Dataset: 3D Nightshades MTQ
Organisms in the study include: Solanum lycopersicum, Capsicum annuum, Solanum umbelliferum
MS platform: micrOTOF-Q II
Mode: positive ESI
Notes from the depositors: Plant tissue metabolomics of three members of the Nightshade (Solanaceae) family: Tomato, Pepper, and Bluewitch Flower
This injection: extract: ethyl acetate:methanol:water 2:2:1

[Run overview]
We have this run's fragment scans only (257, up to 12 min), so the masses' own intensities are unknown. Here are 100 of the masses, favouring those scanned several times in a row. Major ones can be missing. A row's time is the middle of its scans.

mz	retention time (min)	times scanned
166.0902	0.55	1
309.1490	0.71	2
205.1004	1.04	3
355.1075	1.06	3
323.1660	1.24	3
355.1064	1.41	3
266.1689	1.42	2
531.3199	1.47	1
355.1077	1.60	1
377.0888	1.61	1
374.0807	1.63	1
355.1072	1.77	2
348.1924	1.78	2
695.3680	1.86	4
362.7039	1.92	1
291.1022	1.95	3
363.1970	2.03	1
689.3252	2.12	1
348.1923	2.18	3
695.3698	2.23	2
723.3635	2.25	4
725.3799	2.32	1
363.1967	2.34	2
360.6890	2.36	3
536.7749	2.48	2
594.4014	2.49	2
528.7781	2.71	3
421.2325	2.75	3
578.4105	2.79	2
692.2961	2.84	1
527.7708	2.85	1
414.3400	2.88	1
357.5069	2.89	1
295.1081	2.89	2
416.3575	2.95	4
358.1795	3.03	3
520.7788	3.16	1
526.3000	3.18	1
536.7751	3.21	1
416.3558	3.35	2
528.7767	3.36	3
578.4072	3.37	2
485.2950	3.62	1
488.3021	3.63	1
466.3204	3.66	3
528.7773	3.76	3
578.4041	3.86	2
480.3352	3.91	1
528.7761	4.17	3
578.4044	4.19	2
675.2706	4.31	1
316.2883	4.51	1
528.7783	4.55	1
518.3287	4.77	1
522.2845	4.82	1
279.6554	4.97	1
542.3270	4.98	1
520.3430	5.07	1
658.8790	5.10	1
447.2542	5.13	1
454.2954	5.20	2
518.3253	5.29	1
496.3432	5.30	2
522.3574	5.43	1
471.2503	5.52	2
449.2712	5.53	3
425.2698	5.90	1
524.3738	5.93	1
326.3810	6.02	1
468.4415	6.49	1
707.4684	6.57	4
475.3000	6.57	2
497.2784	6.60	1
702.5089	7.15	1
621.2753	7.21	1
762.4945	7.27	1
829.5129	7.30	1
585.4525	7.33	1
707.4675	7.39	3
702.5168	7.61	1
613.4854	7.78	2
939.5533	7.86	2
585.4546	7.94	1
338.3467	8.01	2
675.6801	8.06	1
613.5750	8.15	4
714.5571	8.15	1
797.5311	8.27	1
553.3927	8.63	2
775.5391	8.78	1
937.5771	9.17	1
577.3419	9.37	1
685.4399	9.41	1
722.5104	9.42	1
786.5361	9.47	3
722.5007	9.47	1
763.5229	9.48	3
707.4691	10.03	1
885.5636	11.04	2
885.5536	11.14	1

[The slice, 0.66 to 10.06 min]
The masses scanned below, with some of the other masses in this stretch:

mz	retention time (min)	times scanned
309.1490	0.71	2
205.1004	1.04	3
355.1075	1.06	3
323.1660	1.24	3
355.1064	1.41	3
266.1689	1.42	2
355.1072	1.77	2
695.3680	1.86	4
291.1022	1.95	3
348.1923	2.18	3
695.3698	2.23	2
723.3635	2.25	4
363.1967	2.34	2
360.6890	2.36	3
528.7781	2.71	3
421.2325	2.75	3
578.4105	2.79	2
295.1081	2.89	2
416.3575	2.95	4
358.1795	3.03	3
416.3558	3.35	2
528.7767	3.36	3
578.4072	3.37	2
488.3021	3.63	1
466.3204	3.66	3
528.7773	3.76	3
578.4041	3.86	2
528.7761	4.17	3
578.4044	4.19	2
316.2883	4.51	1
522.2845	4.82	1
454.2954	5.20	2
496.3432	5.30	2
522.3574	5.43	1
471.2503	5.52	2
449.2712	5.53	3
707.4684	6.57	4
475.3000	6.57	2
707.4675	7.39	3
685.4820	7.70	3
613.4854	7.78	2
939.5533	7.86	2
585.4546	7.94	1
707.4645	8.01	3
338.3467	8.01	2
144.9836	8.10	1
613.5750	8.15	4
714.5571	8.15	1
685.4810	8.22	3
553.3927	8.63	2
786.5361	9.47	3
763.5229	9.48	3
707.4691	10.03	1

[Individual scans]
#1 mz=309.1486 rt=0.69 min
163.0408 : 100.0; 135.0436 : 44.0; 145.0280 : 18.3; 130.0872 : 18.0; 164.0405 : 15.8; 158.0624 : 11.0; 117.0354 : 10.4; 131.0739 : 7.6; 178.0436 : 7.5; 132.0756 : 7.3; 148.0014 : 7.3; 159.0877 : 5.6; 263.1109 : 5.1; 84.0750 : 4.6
Tentatively Caffeoyl lysine, NC(CCCCNC(=O)C=Cc1ccc(O)c(O)c1)C(=O)O or a related isomer (C15H20N2O5, [M+H]+). A better scan would help confirm this. Confidence 0.51.
Structure candidates for C15H20N2O5 [M+H]+, most likely first: Caffeoyl lysine, NC(CCCCNC(=O)C=Cc1ccc(O)c(O)c1)C(=O)O: 0.30; NCCCCC(NC(=O)C=Cc1ccc(O)c(O)c1)C(=O)O (in silico): 0.04; none of these: 0.66
Fragment ions: 163.0408 C9H7O3+; 145.0280 C9H5O2+; 135.0436 C8H7O2+; 130.0872 C6H12NO2+; 117.0354 C8H5O+

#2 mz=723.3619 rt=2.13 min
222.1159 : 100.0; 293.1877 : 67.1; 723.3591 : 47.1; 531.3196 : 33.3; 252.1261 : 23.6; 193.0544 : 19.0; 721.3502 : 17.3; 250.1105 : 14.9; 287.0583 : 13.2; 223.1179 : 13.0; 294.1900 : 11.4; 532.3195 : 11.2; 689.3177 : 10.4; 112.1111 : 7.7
Tentative composition C38H51N4O10+. Confidence 0.65.
Fragment ions: 723.3591 C38H51N4O10+ precursor; 689.3177 C37H45N4O9+; 112.1111 C7H14N+

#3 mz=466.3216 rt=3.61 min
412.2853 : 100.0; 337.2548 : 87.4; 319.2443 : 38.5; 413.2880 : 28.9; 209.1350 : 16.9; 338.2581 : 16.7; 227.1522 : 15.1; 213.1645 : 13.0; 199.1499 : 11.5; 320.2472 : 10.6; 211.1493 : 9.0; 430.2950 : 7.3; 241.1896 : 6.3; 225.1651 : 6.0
[M+H]+ of C26H43NO6; best candidate, uncertain: glycocholic acid, CC(CCC(=O)NCC(=O)O)C1CCC2C3C(O)CC4CC(O)CCC4(C)C3CC(O)C12C. Confidence 0.57. Likely class: Steroids and steroid derivatives.
Structure candidates for C26H43NO6 [M+H]+, most likely first: glycocholic acid, CC(CCC(=O)NCC(=O)O)C1CCC2C3C(O)CC4CC(O)CCC4(C)C3CC(O)C12C: 0.57; CC(CCC(=O)NCC(=O)O)C1CCC2C3(O)CCC4CC(O)CCC4(C)C3CC(O)C12C: 0.06; none of these: 0.37
Fragment ions: 430.2950 C26H40NO4+ (2 H2O lost); 412.2853 C26H38NO3+ (3 H2O lost); 225.1651 C17H21+; 213.1645 C16H21+; 211.1493 C16H19+; 209.1350 C16H17+; 199.1499 C15H19+

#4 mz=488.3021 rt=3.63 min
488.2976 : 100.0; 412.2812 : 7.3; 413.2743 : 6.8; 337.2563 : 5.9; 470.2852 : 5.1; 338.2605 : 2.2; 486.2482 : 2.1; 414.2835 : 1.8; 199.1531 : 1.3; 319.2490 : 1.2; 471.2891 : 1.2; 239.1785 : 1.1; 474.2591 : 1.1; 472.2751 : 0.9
Comes out with scan 3, and the two masses fit one molecule, C26H43NO6, as [M+H]+ there and [M+Na]+ here. [M+Na]+ of C26H43NO6; best candidate, uncertain: glycocholic acid, CC(CCC(=O)NCC(=O)O)C1CCC2C3C(O)CC4CC(O)CCC4(C)C3CC(O)C12C. Confidence 0.58. Likely class: Steroids and steroid derivatives.
Structure candidates for C26H43NO6 [M+Na]+, most likely first: glycocholic acid, CC(CCC(=O)NCC(=O)O)C1CCC2C3C(O)CC4CC(O)CCC4(C)C3CC(O)C12C: 0.58; CC(CCC(=O)NCC(=O)O)C1CCC2C3(O)CCC4CC(O)CCC4(C)C3CC(O)C12C: 0.04; none of these: 0.38
Fragment ions: 488.2976 C26H43NNaO6+ precursor; 470.2852 C26H41NNaO5+ (H2O lost); 319.2490 C17H35O5+

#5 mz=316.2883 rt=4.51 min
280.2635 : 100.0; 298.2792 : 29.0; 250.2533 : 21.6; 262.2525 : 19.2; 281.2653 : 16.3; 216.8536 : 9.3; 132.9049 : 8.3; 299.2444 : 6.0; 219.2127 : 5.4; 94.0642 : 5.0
Tentative composition C18H38NO3+. A better scan would help confirm this. Confidence 0.53.
Fragment ions: 280.2635 C18H34NO+ (2 H2O lost); 262.2525 C18H32N+ (3 H2O lost); 250.2533 C17H32N+; 219.2127 C16H27+; 94.0642 C6H8N+

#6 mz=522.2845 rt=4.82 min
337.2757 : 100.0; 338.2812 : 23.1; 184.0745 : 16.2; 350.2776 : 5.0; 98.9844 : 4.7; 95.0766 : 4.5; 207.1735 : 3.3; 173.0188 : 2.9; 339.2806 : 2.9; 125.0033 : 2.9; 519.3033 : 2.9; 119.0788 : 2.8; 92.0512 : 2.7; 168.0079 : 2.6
A weak lead: LPS 18:2, C24H44NO9P, [M+H]+. Confidence 0.55.
Fragment ions: 337.2757 C21H37O3+; 98.9844 H4O4P+

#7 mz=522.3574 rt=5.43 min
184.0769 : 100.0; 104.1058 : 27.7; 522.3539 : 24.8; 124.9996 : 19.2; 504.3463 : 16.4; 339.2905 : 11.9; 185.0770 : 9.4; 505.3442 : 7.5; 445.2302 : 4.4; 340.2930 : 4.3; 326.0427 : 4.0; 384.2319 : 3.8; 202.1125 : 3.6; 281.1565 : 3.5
The ion is C26H53NO7P+. Confidence 0.94. Likely class: Glycerophospholipids. A better scan would help confirm this.
Fragment ions: 522.3539 C26H53NO7P+ precursor; 504.3463 C26H51NO6P+ (H2O lost); 339.2905 C21H39O3+; 184.0769 C12H10NO+; 124.9996 C2H6O4P+; 104.1058 C5H14NO+

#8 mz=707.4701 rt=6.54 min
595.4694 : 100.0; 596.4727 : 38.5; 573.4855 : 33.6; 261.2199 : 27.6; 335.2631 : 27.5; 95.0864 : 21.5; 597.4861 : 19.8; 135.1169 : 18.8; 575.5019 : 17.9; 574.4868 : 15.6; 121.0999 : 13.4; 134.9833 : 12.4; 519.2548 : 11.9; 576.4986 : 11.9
Tentatively CCC=CCC=CCC=CCCCCCCCC(=O)OC(COC(=O)CCCCCCCCCCCCCCC)COP(=O)(O)OC or a related isomer (C38H69O8P, [M+Na]+). Confidence 0.51. Likely class: Glycerophospholipids. Another ion of the same compound would help confirm this.
Fragment ions: 597.4861 C37H66NaO4+; 135.1169 C10H15+; 95.0864 C7H11+

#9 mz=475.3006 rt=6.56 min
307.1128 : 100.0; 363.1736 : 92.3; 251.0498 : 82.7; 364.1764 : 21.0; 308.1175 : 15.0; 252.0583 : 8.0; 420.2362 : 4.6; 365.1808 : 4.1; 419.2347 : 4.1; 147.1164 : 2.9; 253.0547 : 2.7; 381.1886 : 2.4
C28H44O4P+; most likely C28H43O4P as [M+H]+. No structure assigned. Confidence 0.89. Likely class: Organic phosphoric acids and derivatives.
Fragment ions: 419.2347 C24H36O4P+ (C4H8 lost); 363.1736 C20H28O4P+; 307.1128 C16H20O4P+

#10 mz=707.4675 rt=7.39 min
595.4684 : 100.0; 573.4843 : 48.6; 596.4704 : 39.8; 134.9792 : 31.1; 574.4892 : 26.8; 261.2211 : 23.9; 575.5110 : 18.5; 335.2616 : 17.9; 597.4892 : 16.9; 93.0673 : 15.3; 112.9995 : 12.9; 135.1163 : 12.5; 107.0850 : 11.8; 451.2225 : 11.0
Likely CCC=CCC=CCC=CCCCCCCCC(=O)OC(COC(=O)CCCCCCCCCCCCCCC)COP(=O)(O)OC or a close isomer (C38H69O8P, [M+Na]+). Confidence 0.81. Likely class: Glycerophospholipids. Another ion of the same compound would help confirm this.
Fragment ions: 597.4892 C37H66NaO4+; 451.2225 C22H37NaO6P+; 335.2616 C21H35O3+

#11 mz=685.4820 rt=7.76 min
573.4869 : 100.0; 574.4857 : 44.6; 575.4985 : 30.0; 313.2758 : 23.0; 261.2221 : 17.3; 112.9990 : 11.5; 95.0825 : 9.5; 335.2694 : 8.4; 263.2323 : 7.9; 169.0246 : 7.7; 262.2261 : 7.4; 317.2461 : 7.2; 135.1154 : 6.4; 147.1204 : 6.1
Tentatively CCC=CCC=CCC=CCCCCCCCC(=O)OC(COC(=O)CCCCCCCCCCCCCCC)COP(=O)(O)OC or a related isomer (C38H69O8P, [M+H]+). Confidence 0.58. Likely class: Glycerophospholipids.
Fragment ions: 573.4869 C37H65O4+; 335.2694 C18H40O3P+; 317.2461 C21H33O2+; 313.2758 C19H37O3+; 261.2221 C18H29O+; 169.0246 C4H10O5P+; 135.1154 C10H15+; 112.9990 CH6O4P+

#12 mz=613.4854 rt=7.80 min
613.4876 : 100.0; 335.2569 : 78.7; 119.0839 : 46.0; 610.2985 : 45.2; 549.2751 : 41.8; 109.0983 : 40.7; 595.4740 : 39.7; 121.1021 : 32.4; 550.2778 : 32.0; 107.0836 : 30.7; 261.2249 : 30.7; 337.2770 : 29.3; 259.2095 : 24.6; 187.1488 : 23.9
The ion is C39H65O5+. A better scan would help confirm this.

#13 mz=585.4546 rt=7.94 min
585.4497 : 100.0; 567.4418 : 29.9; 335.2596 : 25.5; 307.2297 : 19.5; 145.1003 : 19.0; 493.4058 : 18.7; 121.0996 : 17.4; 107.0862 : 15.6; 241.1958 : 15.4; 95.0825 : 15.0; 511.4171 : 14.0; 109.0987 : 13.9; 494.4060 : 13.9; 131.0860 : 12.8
Tentative composition C37H61O5+.
Fragment ions: 585.4497 C37H61O5+ precursor; 567.4418 C37H59O4+ (H2O lost); 511.4171 C34H55O3+ (C3H6O2 lost); 493.4058 C34H53O2+ (C3H8O3 lost); 335.2596 C21H35O3+; 307.2297 C19H31O3+; 241.1958 C18H25+; 145.1003 C11H13+; 131.0860 C10H11+; 121.0996 C9H13+; 107.0862 C8H11+

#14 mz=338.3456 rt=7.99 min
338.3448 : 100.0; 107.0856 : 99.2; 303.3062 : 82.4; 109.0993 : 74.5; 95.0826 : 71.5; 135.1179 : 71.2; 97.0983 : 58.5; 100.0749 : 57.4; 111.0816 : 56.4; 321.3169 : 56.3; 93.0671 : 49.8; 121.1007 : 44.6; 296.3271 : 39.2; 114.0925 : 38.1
Tentative composition C22H44NO+. May be an in-source fragment. Confidence 0.80.
Fragment ions: 338.3448 C22H44NO+ precursor; 321.3169 C22H41O+ (NH3 lost); 303.3062 C22H39+ (H2O + NH3 lost); 135.1179 C10H15+; 121.1007 C9H13+; 114.0925 C6H12NO+; 111.0816 C7H11O+; 109.0993 C8H13+; 107.0856 C8H11+; 100.0749 C5H10NO+

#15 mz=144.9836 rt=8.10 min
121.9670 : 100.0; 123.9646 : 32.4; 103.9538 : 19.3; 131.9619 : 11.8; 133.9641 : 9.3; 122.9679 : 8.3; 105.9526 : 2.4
Tentative composition C5H2N2NaS+. The call may need more than this one scan. Much of the strong signal is not assigned to this ion.

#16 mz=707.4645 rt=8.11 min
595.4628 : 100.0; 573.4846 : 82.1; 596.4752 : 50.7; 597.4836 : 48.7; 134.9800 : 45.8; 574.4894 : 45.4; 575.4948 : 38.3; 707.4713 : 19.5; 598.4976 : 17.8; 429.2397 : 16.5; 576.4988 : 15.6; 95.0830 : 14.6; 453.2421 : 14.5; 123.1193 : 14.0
Tentatively CCC=CCC=CCC=CCC=CCCCCC(=O)OC(COC(=O)CCCCCCCC=CCC=CCCCCC)COP(=O)(O)OC or a related isomer (C40H67O8P, [M+H]+). Confidence 0.50.
Structure candidates for C40H67O8P [M+H]+, most likely first: CCC=CCC=CCC=CCC=CCCCCC(=O)OC(COC(=O)CCCCCCCC=CCC=CCCCCC)COP(=O)(O)OC: 0.21; CCC=CCC=CCC=CCCCCCCCC(=O)OCC(COP(=O)(O)OC)OC(=O)CCCCCCCC=CCC=CCC=CCC: 0.20; CCC=CCC=CCC=CCCCCCCCCCC(=O)OC(COC(=O)CCCCCC=CCC=CCC=CCC)COP(=O)(O)OC: 0.08; CCC=CCC=CCC=CCC=CCC=CCCCC(=O)OC(COC(=O)CCCCCCCC=CCCCCCC)COP(=O)(O)OC: 0.07; CCC=CCC=CCC=CCC=CCC=CCCCCCC(=O)OC(COC(=O)CCCCCCCC=CCCCC)COP(=O)(O)OC: 0.05; none of these: 0.39
Fragment ions: 707.4713 C40H68O8P+ precursor; 453.2421 C24H38O6P+; 429.2397 C22H38O6P+

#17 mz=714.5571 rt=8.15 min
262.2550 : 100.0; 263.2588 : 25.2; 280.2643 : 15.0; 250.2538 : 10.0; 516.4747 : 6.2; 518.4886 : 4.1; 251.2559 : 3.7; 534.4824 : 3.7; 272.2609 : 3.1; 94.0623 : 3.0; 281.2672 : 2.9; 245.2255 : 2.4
A weak lead: HexCer 34:2;O3, C40H75NO9, [M+H]+. Confidence 0.52.
Fragment ions: 518.4886 C34H64NO2+; 516.4747 C34H62NO2+; 280.2643 C18H34NO+; 262.2550 C18H32N+; 250.2538 C17H32N+

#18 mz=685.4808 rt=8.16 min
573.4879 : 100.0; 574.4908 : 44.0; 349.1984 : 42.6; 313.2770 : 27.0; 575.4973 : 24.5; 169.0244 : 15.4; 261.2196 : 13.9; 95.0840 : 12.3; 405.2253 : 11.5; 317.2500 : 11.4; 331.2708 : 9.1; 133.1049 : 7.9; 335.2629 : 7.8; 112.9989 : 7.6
C38H70O8P+; most likely C38H69O8P as [M+H]+. No structure assigned. Confidence 0.76.
Structure candidates for C38H69O8P [M+H]+, most likely first: CCCCCC=CCC=CCCCCCCCC(=O)OC(COC(=O)CCCCCCCC=CCCCCCC)COP(=O)(O)OC: 0.20; CCC=CCC=CCC=CCCCCCCCC(=O)OC(COC(=O)CCCCCCCCCCCCCCC)COP(=O)(O)OC: 0.17; CCCCC=CCC=CCCCCCCCC(=O)OC(COC(=O)CCCCCCCC=CCCCCCCC)COP(=O)(O)OC: 0.06; CCCCCC=CCCCCCCCC(=O)OCC(COP(=O)(O)OC)OC(=O)CCCCCCCC=CCC=CCCCCCC: 0.05; CCC=CCC=CCC=CCCCCCCCCCC(=O)OC(COC(=O)CCCCCCCCCCCCC)COP(=O)(O)OC: 0.04; none of these: 0.48
Fragment ions: 573.4879 C37H65O4+; 317.2500 C21H33O2+; 313.2770 C19H37O3+; 261.2196 C18H29O+; 169.0244 C4H10O5P+; 112.9989 CH6O4P+; 95.0840 C7H11+

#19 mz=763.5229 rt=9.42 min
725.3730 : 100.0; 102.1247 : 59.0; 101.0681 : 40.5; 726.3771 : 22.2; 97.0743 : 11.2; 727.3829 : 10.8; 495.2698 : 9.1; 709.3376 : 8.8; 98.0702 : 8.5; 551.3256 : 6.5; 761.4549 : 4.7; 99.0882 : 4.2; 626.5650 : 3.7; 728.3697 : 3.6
Tentative composition C42H77NaO8P+. Another ion of the same compound would help confirm this. Much of the strong signal is not assigned to this ion.

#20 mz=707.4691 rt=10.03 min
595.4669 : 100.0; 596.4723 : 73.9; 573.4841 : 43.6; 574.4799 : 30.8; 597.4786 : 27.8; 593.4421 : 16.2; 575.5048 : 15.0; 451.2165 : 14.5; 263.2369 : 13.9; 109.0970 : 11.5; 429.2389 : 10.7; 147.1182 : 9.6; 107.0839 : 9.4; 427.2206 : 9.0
C40H68O8P+; most likely C40H67O8P as [M+H]+. No structure assigned. Confidence 0.73.
Structure candidates for C40H67O8P [M+H]+, most likely first: CCC=CCC=CCC=CCC=CCCCCC(=O)OC(COC(=O)CCCCCCCC=CCC=CCCCCC)COP(=O)(O)OC: 0.14; CCC=CCC=CCC=CCCCCCCCC(=O)OCC(COP(=O)(O)OC)OC(=O)CCCCCCCC=CCC=CCC=CCC: 0.11; CCC=CCC=CCC=CCC=CCC=CCCCCCC(=O)OC(COC(=O)CCCCCCCC=CCCCC)COP(=O)(O)OC: 0.07; CCC=CCC=CCC=CCCCCCCCCCC(=O)OC(COC(=O)CCCCCC=CCC=CCC=CCC)COP(=O)(O)OC: 0.06; CCC=CCC=CCC=CCC=CCCCCCCC(=O)OC(COC(=O)CCCCCCCC=CCC=CCCC)COP(=O)(O)OC: 0.06; none of these: 0.56
Fragment ions: 575.5048 C37H67O4+; 429.2389 C22H38O6P+; 427.2206 C22H36O6P+; 263.2369 C18H31O+; 147.1182 C11H15+; 107.0839 C8H11+

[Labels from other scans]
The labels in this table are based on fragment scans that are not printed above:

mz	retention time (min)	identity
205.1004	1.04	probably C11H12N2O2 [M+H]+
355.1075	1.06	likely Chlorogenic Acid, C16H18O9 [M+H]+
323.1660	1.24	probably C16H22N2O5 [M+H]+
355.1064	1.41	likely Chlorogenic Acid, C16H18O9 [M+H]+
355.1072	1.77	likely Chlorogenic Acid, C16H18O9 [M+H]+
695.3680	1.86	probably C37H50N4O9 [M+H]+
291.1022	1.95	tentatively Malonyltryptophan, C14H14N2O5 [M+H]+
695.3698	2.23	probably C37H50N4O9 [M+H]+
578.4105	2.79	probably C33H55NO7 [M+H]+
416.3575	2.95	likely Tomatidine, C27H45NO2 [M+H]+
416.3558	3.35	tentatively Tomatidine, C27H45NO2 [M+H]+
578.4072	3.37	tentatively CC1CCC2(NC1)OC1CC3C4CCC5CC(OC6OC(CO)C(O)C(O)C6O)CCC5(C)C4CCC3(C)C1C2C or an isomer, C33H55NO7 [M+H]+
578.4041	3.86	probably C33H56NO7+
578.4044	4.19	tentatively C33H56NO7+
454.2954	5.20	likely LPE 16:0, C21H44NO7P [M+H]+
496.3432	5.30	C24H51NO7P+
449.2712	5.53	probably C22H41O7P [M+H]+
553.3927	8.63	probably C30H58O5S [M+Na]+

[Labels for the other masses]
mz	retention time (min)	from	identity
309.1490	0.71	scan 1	tentatively Caffeoyl lysine or an isomer, C15H20N2O5 [M+H]+
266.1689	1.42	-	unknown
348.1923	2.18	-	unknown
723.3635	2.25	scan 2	tentatively C38H51N4O10+
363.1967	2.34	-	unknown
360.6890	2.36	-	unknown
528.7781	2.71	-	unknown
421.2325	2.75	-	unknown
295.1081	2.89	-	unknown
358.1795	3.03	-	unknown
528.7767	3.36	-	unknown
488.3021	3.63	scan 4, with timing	probably [M+Na]+ of the molecule that gives 466.3204 (tentatively glycocholic acid)
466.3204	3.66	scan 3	tentatively glycocholic acid, C26H43NO6 [M+H]+
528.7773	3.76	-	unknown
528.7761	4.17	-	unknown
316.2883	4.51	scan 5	tentatively C18H38NO3+
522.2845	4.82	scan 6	tentatively LPS 18:2, C24H44NO9P [M+H]+
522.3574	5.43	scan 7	probably C26H53NO7P+
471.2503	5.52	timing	probably [M+Na]+ of the molecule that gives 449.2712 (C22H41O7P)
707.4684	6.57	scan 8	tentatively CCC=CCC=CCC=CCCCCCCCC(=O)OC(COC(=O)CCCCCCCCCCCCCCC)COP(=O)(O)OC or an isomer, C38H69O8P [M+Na]+
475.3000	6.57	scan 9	probably C28H43O4P [M+H]+
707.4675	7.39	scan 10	likely CCC=CCC=CCC=CCCCCCCCC(=O)OC(COC(=O)CCCCCCCCCCCCCCC)COP(=O)(O)OC or an isomer, C38H69O8P [M+Na]+
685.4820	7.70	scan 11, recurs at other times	tentatively CCC=CCC=CCC=CCCCCCCCC(=O)OC(COC(=O)CCCCCCCCCCCCCCC)COP(=O)(O)OC or an isomer, C38H69O8P [M+H]+ (perhaps background, or a peak's tail)
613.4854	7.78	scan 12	probably C39H65O5+
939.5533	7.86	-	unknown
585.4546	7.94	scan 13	tentatively C37H61O5+
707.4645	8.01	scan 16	tentatively CCC=CCC=CCC=CCC=CCCCCC(=O)OC(COC(=O)CCCCCCCC=CCC=CCCCCC)COP(=O)(O)OC or an isomer, C40H67O8P [M+H]+
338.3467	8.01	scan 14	tentatively C22H44NO+
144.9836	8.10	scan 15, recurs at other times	tentatively C5H2N2NaS+ (the spectrum may be mixed) (perhaps background, or a peak's tail)
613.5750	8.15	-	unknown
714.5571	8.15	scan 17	tentatively HexCer 34:2;O3, C40H75NO9 [M+H]+
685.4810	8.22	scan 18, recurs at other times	probably C38H69O8P [M+H]+ (perhaps background, or a peak's tail)
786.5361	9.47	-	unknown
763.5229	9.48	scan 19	tentatively C42H77NaO8P+ (the spectrum may be mixed)
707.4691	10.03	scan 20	probably C40H67O8P [M+H]+

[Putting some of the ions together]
- At 3.66 min, 2 masses probably come from one molecule, tentatively glycocholic acid (C26H43NO6): 466.3204 [M+H]+ and 488.3021 [M+Na]+.
- At 5.53 min, 2 masses probably come from one molecule, C22H41O7P: 449.2712 [M+H]+ and 471.2503 [M+Na]+.